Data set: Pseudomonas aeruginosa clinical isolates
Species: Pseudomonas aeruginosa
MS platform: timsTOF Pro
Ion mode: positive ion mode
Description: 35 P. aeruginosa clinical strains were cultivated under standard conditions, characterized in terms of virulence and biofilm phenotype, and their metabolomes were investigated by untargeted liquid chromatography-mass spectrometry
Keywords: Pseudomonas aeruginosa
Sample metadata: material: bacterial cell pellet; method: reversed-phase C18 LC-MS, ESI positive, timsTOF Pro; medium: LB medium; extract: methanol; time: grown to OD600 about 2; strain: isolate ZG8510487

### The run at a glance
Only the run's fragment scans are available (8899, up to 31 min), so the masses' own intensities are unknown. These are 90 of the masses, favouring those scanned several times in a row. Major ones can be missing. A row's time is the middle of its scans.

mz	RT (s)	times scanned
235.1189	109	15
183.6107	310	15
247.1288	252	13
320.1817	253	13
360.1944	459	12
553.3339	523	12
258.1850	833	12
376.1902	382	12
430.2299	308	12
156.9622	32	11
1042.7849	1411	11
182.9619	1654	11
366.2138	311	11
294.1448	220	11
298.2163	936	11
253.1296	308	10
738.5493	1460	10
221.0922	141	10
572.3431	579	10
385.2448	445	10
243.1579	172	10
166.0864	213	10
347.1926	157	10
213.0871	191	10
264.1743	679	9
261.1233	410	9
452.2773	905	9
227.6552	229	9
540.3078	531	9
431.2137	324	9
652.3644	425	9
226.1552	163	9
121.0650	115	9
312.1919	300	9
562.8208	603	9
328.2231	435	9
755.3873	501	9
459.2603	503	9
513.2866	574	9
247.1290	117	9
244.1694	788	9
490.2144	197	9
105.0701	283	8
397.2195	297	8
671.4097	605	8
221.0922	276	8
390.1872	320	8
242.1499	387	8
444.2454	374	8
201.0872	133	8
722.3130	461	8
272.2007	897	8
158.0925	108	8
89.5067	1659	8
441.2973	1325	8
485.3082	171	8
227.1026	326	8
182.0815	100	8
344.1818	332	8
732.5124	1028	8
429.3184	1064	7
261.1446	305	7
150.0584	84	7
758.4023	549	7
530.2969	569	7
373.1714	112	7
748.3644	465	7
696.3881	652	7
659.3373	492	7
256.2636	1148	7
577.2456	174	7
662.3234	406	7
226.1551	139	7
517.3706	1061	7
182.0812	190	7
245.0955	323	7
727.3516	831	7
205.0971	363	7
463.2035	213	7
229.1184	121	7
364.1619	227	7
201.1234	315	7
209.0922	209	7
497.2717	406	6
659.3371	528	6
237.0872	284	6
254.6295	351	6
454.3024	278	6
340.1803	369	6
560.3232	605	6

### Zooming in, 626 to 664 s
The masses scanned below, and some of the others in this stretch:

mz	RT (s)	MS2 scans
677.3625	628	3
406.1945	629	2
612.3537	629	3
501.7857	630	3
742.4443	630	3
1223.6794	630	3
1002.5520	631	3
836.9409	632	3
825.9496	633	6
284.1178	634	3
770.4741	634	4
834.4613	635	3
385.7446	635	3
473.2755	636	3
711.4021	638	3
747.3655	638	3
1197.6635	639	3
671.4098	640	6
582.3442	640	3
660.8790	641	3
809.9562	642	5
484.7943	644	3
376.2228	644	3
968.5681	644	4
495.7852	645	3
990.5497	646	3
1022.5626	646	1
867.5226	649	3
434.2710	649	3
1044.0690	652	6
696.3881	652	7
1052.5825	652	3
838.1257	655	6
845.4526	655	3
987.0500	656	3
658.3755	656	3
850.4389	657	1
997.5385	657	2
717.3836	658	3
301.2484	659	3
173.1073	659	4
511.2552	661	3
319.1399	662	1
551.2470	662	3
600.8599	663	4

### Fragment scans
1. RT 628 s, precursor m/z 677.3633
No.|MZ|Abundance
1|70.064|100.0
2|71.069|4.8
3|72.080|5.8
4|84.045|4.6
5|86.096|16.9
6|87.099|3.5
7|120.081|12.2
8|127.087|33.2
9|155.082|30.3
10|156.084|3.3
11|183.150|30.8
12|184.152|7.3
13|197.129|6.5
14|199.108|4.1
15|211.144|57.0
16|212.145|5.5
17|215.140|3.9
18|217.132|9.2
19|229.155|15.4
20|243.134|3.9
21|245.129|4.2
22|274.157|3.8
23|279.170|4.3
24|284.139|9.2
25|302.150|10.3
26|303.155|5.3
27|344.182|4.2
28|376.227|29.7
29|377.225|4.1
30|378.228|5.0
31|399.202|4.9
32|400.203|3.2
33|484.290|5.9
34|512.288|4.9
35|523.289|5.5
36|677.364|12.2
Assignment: C36H49N6O7+; most likely C36H48N6O7 as [M+H]+. No structure assigned. Class: Polypeptides.
Peak formulas, by exact mass:
m/z 677.364 C36H49N6O7+ precursor
m/z 523.289 C24H39N6O7+ (loss of C12H10)
m/z 512.288 C27H38N5O5+ (loss of C9H11NO2)
m/z 484.290 C26H38N5O4+ (loss of C10H11NO3)
m/z 399.202 C21H27N4O4+
m/z 376.227 C25H30NO2+
m/z 344.182 C15H26N3O6+
m/z 303.155 C13H23N2O6+
m/z 302.150 C16H20N3O3+
m/z 284.139 C16H18N3O2+
m/z 279.170 C15H23N2O3+
m/z 245.129 C14H17N2O2+
m/z 229.155 C11H21N2O3+
m/z 211.144 C11H19N2O2+
m/z 199.108 C9H15N2O3+
m/z 197.129 C10H17N2O2+
m/z 183.150 C10H19N2O+
m/z 155.082 C7H11N2O2+
m/z 127.087 C6H11N2O+
m/z 120.081 C8H10N+
m/z 86.096 C5H12N+
m/z 84.045 C4H6NO+
m/z 70.064 C4H8N+
Ranked candidates for C36H48N6O7 [M+H]+:
CC(C)CC(NC(=O)C1CCCN1C(=O)C(Cc1ccccc1)NC(=O)C1CCCN1C(=O)CN)C(=O)NC(Cc1ccccc1)C(=O)O (in silico) (11%)
CCC(C)C(NC(=O)C1CCCN1C(=O)C(Cc1ccccc1)NC(=O)C1CCCN1C(=O)CN)C(=O)NC(Cc1ccccc1)C(=O)O (in silico) (5%)
none of these (84%)

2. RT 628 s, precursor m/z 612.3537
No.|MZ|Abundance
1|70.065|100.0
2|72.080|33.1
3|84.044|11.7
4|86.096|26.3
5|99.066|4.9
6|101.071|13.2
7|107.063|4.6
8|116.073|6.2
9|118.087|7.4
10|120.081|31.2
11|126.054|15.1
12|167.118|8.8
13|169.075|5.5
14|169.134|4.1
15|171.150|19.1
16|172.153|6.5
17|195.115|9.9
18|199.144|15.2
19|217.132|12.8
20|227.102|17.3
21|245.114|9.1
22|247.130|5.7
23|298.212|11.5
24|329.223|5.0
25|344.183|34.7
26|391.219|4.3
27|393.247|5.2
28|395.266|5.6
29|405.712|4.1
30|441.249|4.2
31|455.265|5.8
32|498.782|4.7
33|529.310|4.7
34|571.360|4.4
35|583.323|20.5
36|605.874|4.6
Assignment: By mass alone: 167.118 C9H15N2O+, 120.081 C8H10N+, 101.071 C4H9N2O+, 84.044 C4H6NO+, 70.065 C4H8N+. Commonly read as 120.081 (phenylalanine immonium), 70.065 (proline immonium), though other structures fit. Formula: undetermined. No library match.

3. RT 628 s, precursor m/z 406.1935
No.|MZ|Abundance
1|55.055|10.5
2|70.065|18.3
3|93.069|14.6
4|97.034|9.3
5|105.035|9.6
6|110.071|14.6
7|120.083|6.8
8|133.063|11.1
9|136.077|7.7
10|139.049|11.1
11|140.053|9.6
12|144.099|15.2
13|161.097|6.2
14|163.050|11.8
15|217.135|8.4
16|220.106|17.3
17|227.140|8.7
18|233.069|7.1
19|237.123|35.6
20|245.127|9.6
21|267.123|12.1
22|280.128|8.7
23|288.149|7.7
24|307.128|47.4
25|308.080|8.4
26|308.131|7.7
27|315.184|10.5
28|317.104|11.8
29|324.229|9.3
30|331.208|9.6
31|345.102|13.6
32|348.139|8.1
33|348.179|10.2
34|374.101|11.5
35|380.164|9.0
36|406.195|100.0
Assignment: Ion formula probably C18H29N3NaO6+. Another ion of the same compound would help confirm this.
Peak formulas, by exact mass:
m/z 406.195 C18H29N3NaO6+ precursor
m/z 348.179 C17H27NNaO5+ (loss of CH2N2O)
m/z 280.128 C11H19N3NaO4+ (loss of C7H10O2)
m/z 267.123 C14H19O5+ (loss of C4H10N3NaO)
m/z 245.127 C12H18N2NaO2+ (loss of C6H11NO4)
m/z 237.123 C12H17N2O3+ (loss of C6H12NNaO3)
m/z 227.140 C14H20NaO+ (loss of C4H9N3O5)
m/z 220.106 C9H15N3NaO2+ (loss of C9H14O4)
m/z 163.050 C8H7N2O2+
m/z 110.071 C5H8N3+
m/z 105.035 C7H5O+
m/z 70.065 C4H8N+
m/z 55.055 C4H7+

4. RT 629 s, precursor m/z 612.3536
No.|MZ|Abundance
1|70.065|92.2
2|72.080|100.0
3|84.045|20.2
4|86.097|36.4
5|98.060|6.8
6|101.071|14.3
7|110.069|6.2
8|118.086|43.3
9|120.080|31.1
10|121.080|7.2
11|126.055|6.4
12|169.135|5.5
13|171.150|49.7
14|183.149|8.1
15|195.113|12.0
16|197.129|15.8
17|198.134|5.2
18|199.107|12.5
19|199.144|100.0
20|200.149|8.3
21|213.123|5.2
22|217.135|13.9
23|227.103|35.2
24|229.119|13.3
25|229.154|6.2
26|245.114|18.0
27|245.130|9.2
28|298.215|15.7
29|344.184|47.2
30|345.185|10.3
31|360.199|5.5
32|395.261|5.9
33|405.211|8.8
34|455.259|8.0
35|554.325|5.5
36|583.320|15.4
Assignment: By mass alone: 171.150 C9H19N2O+, 126.055 C6H8NO2+, 120.080 C8H10N+, 118.086 C5H12NO2+, 101.071 C4H9N2O+, 98.060 C5H8NO+, 86.097 C5H12N+, 84.045 C4H6NO+, 72.080 C4H10N+, 70.065 C4H8N+. Commonly read as 120.080 (phenylalanine immonium), 86.097 (leucine or isoleucine immonium), 84.045 (glutamate or glutamine fragment), though other structures fit. Formula: undetermined. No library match.

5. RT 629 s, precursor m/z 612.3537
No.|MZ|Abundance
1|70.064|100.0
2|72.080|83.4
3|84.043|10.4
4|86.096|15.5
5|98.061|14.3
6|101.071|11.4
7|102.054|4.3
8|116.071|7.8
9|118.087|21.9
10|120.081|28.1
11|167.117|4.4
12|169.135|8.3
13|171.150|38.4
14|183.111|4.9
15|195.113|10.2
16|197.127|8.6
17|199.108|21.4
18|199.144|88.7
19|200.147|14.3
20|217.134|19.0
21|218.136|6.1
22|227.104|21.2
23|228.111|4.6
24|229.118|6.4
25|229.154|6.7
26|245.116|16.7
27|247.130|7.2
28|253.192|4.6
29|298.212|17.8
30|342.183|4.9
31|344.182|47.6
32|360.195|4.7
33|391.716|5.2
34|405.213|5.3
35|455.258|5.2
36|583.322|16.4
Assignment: By mass alone: 120.081 C8H10N+, 118.087 C5H12NO2+, 116.071 C5H10NO2+, 101.071 C4H9N2O+, 98.061 C5H8NO+, 86.096 C5H12N+. Commonly read as 120.081 (phenylalanine immonium), 86.096 (leucine or isoleucine immonium), though other structures fit. Formula: undetermined. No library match.

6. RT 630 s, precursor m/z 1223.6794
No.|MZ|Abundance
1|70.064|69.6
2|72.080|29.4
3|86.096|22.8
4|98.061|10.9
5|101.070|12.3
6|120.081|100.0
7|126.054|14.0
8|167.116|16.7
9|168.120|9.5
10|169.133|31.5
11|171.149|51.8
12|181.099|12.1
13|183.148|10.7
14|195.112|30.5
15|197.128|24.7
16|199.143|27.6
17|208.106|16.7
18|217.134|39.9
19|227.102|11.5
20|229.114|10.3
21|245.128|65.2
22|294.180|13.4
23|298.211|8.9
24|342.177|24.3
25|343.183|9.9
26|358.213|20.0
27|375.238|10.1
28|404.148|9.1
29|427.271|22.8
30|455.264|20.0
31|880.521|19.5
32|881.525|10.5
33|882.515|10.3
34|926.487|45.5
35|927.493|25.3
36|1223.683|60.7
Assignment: By mass alone: 120.081 C8H10N+, 86.096 C5H12N+, 72.080 C4H10N+. Commonly read as 120.081 (phenylalanine immonium), 86.096 (leucine or isoleucine immonium), though other structures fit. Formula: undetermined. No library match.

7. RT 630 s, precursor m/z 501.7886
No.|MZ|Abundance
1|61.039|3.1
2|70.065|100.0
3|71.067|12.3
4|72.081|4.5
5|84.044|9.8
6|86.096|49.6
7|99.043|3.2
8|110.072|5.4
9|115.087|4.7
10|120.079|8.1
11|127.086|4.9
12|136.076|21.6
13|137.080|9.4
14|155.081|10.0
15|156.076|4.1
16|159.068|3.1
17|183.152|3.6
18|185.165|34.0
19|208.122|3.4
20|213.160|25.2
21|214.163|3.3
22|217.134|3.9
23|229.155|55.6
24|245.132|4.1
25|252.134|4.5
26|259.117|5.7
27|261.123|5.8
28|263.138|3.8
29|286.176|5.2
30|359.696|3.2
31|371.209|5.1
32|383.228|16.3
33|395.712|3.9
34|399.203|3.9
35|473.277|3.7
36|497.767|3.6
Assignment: By mass alone: 136.076 C8H10NO+, 110.072 C5H8N3+, 84.044 C4H6NO+, 70.065 C4H8N+. Commonly read as 136.076 (tyrosine immonium), 70.065 (proline immonium), though other structures fit. Formula: undetermined. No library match.

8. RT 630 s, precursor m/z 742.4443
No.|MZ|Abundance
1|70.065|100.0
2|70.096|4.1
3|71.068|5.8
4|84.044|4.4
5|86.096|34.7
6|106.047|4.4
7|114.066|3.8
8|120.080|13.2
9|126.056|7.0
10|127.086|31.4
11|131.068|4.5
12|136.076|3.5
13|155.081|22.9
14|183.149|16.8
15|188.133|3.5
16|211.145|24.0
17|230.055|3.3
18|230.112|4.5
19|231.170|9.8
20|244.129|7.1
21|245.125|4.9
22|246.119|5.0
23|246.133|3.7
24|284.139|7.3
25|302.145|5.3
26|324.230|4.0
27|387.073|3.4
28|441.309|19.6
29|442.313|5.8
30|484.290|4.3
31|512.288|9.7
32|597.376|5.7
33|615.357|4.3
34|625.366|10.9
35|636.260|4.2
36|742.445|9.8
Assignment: By mass alone: 126.056 C6H8NO2+, 86.096 C5H12N+, 70.065 C4H8N+. Commonly read as 86.096 (leucine or isoleucine immonium), 70.065 (proline immonium), though other structures fit. Formula: undetermined. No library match.

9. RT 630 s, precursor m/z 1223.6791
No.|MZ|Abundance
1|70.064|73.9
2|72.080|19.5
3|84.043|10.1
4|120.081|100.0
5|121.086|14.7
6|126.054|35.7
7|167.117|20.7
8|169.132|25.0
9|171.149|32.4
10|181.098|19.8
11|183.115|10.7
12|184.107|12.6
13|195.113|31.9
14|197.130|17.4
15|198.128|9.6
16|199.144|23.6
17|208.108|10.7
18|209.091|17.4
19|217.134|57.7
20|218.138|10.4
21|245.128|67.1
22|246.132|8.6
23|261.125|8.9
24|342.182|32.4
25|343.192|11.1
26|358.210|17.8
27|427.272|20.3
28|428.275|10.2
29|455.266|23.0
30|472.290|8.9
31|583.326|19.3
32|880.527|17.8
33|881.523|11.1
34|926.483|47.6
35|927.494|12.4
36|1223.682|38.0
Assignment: By mass alone: 120.081 C8H10N+. Commonly read as 120.081 (phenylalanine immonium), though other structures fit. Formula: undetermined. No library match.

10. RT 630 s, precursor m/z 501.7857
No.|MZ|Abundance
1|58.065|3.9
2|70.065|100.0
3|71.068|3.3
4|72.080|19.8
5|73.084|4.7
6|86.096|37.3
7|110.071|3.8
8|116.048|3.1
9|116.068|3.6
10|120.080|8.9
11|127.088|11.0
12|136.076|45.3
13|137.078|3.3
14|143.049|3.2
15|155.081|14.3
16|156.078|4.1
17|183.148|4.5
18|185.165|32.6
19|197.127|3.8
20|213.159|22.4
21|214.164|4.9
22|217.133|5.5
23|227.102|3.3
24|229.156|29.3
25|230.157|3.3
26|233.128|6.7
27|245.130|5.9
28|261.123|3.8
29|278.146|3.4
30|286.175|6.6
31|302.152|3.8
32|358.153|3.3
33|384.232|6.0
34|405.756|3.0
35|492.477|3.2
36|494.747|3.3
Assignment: By mass alone: 136.076 C8H10NO+, 120.080 C8H10N+, 86.096 C5H12N+, 70.065 C4H8N+. Commonly read as 136.076 (tyrosine immonium), 86.096 (leucine or isoleucine immonium), 70.065 (proline immonium), though other structures fit. Formula: undetermined. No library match.

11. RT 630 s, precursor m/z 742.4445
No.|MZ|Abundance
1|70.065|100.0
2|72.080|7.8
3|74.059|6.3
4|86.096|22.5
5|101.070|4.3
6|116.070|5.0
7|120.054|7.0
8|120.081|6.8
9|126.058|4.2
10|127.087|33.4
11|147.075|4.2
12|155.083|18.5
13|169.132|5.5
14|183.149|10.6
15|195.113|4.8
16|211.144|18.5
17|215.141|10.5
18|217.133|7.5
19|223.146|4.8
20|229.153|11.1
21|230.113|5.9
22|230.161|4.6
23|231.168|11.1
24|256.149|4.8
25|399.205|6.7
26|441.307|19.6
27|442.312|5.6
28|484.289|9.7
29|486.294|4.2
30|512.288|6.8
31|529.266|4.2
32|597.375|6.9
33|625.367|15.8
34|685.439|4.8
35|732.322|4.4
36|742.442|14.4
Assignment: By mass alone: 127.087 C6H11N2O+, 120.081 C8H10N+, 116.070 C5H10NO2+, 86.096 C5H12N+, 70.065 C4H8N+. Commonly read as 86.096 (leucine or isoleucine immonium), 70.065 (proline immonium), though other structures fit. Formula: undetermined. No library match.

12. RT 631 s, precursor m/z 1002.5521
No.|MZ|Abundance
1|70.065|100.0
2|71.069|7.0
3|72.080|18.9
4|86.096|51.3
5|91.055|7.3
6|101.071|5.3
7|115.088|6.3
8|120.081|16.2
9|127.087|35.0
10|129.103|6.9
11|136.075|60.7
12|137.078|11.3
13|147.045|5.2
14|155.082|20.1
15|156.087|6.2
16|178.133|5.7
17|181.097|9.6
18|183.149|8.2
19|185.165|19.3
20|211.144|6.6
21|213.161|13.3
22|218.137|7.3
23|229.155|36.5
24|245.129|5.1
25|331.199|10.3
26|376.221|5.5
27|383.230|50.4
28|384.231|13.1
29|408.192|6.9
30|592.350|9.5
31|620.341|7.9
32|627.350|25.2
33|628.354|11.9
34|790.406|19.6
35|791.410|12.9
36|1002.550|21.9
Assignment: Ion formula probably C49H72N13O10+.
Peak formulas, by exact mass:
m/z 1002.550 C49H72N13O10+ precursor
m/z 376.221 C16H26N9O2+
m/z 245.129 C14H17N2O2+
m/z 229.155 C11H21N2O3+
m/z 211.144 C11H19N2O2+
m/z 185.165 C10H21N2O+
m/z 183.149 C10H19N2O+
m/z 181.097 C9H13N2O2+
m/z 155.082 C7H11N2O2+
m/z 147.045 C9H7O2+
m/z 136.075 C8H10NO+
m/z 129.103 C6H13N2O+
m/z 127.087 C6H11N2O+
m/z 120.081 C8H10N+
m/z 101.071 C4H9N2O+
m/z 91.055 C7H7+
m/z 86.096 C5H12N+
m/z 72.080 C4H10N+
m/z 70.065 C4H8N+

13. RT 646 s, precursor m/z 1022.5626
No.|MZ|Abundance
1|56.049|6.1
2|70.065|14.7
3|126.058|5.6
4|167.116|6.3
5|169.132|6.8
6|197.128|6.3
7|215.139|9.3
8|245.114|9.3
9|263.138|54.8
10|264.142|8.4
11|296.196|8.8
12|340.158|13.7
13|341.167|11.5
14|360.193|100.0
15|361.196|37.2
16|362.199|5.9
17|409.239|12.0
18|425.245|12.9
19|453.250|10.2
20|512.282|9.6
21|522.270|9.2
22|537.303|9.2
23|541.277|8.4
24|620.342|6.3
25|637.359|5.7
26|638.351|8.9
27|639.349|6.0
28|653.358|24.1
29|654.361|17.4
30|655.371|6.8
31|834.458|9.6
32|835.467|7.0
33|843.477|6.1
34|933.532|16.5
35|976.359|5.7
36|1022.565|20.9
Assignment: By mass alone: 70.065 C4H8N+, 56.049 C3H6N+. Formula: undetermined. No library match.

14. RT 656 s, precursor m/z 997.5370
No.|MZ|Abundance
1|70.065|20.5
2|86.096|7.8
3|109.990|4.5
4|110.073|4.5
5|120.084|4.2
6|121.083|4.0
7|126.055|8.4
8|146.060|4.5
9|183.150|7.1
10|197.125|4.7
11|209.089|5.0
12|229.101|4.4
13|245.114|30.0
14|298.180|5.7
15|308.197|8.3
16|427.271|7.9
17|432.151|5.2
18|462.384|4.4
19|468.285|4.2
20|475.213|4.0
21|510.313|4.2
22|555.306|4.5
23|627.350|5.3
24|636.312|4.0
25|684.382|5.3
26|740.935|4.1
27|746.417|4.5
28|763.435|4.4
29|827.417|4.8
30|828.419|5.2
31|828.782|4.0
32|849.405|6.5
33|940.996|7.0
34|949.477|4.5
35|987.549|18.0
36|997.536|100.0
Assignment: By mass alone: 126.055 C6H8NO2+, 86.096 C5H12N+, 70.065 C4H8N+. Commonly read as 86.096 (leucine or isoleucine immonium), 70.065 (proline immonium), though other structures fit. Formula: undetermined. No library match.

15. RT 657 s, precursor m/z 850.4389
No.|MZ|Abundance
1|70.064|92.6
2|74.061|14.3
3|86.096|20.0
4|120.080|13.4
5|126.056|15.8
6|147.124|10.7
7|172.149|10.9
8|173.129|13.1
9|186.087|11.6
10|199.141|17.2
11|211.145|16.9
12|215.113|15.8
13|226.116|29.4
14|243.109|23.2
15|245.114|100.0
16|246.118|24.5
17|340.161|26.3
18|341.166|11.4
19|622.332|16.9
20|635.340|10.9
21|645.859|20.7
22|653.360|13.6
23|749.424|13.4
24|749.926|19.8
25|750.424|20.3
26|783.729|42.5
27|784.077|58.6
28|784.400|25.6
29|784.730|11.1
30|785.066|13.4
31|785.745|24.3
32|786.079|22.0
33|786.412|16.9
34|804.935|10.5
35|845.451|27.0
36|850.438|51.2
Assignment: By mass alone: 147.124 C5H15N4O+, 126.056 C6H8NO2+, 86.096 C5H12N+, 70.064 C4H8N+. Commonly read as 86.096 (leucine or isoleucine immonium), 70.064 (proline immonium), though other structures fit. Formula: undetermined. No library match.

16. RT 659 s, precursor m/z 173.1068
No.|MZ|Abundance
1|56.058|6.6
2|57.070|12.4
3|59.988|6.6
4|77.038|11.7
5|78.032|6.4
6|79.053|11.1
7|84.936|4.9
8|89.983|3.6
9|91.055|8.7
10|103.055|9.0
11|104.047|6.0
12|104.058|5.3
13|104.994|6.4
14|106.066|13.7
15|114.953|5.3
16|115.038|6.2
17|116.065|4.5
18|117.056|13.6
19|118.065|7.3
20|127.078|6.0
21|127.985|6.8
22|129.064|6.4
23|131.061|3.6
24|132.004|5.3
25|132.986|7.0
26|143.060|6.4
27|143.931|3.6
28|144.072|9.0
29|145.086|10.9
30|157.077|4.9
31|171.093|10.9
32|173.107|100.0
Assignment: Ion formula C11H13N2+; adduct and structure open. This scan alone may not settle the call.

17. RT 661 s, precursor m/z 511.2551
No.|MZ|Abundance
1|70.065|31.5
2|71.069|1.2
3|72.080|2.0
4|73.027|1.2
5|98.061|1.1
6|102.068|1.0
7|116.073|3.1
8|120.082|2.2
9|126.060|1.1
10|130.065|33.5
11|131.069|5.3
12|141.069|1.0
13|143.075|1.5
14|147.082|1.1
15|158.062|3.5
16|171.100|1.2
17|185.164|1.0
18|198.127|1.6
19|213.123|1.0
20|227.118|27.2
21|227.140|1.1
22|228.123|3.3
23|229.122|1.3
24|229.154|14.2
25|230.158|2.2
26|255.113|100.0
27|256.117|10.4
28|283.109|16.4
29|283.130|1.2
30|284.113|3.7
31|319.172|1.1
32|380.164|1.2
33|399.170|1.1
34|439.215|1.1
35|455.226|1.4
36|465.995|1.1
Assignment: C27H35N4O6+; most likely C27H34N4O6 as [M+H]+. No structure assigned.
Peak formulas, by exact mass:
m/z 283.109 C16H15N2O3+
m/z 255.113 C15H15N2O2+
m/z 229.154 C11H21N2O3+
m/z 227.118 C14H15N2O+
m/z 130.065 C9H8N+
m/z 70.065 C4H8N+

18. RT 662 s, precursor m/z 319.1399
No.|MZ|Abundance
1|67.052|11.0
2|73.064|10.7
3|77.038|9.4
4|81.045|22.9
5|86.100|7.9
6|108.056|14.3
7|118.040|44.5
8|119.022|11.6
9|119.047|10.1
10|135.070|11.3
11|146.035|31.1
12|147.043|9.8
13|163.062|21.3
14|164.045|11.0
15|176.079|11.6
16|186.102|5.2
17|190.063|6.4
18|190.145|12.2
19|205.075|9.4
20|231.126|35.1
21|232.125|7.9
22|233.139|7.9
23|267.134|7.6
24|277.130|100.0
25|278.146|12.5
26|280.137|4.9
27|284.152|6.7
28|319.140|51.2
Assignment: Ion formula C15H19N4O4+; adduct and structure open. Class: Carboxylic acids and derivatives. This scan alone may not settle the call.
Peak formulas, by exact mass:
m/z 319.140 C15H19N4O4+ precursor
m/z 277.130 C13H17N4O3+ (loss of C2H2O)
m/z 233.139 C12H17N4O+ (loss of C3H2O3)
m/z 231.126 C14H17NO2+•
m/z 186.102 C11H12N3+ (loss of C4H7NO4)
m/z 164.045 C7H6N3O2+ (loss of C8H13NO2)
m/z 163.062 C7H7N4O+ (loss of C8H12O3)
m/z 146.035 C7H4N3O+ (loss of C8H15NO3)
m/z 118.040 C6H4N3+
m/z 108.056 C5H6N3+
m/z 81.045 C4H5N2+
m/z 77.038 C6H5+

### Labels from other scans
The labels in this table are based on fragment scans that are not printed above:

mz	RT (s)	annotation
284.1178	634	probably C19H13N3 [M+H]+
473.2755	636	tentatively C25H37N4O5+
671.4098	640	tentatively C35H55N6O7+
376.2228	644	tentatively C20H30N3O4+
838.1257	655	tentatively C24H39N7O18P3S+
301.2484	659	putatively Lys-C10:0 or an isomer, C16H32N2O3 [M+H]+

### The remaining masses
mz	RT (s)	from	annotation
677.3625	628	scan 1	probably C36H48N6O7 [M+H]+
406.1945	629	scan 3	tentatively C18H29N3NaO6+
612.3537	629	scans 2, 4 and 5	not assigned
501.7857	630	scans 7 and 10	not assigned
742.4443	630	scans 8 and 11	not assigned
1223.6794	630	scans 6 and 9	not assigned
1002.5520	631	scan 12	tentatively C49H72N13O10+
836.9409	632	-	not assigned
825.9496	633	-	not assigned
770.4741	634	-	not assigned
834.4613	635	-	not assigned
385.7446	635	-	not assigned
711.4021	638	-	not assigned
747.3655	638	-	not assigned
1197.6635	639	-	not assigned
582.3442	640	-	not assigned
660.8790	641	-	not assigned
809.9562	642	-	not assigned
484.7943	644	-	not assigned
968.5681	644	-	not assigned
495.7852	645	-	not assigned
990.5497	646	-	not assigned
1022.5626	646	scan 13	not assigned
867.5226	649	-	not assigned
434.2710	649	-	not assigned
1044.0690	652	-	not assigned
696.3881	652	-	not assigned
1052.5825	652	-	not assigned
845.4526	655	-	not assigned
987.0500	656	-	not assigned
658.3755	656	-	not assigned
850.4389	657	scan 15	not assigned
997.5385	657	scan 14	not assigned
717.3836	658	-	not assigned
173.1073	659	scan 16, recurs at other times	probably C11H13N2+ (perhaps background, or a peak's tail)
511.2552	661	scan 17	probably C27H34N4O6 [M+H]+
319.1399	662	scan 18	probably C15H19N4O4+
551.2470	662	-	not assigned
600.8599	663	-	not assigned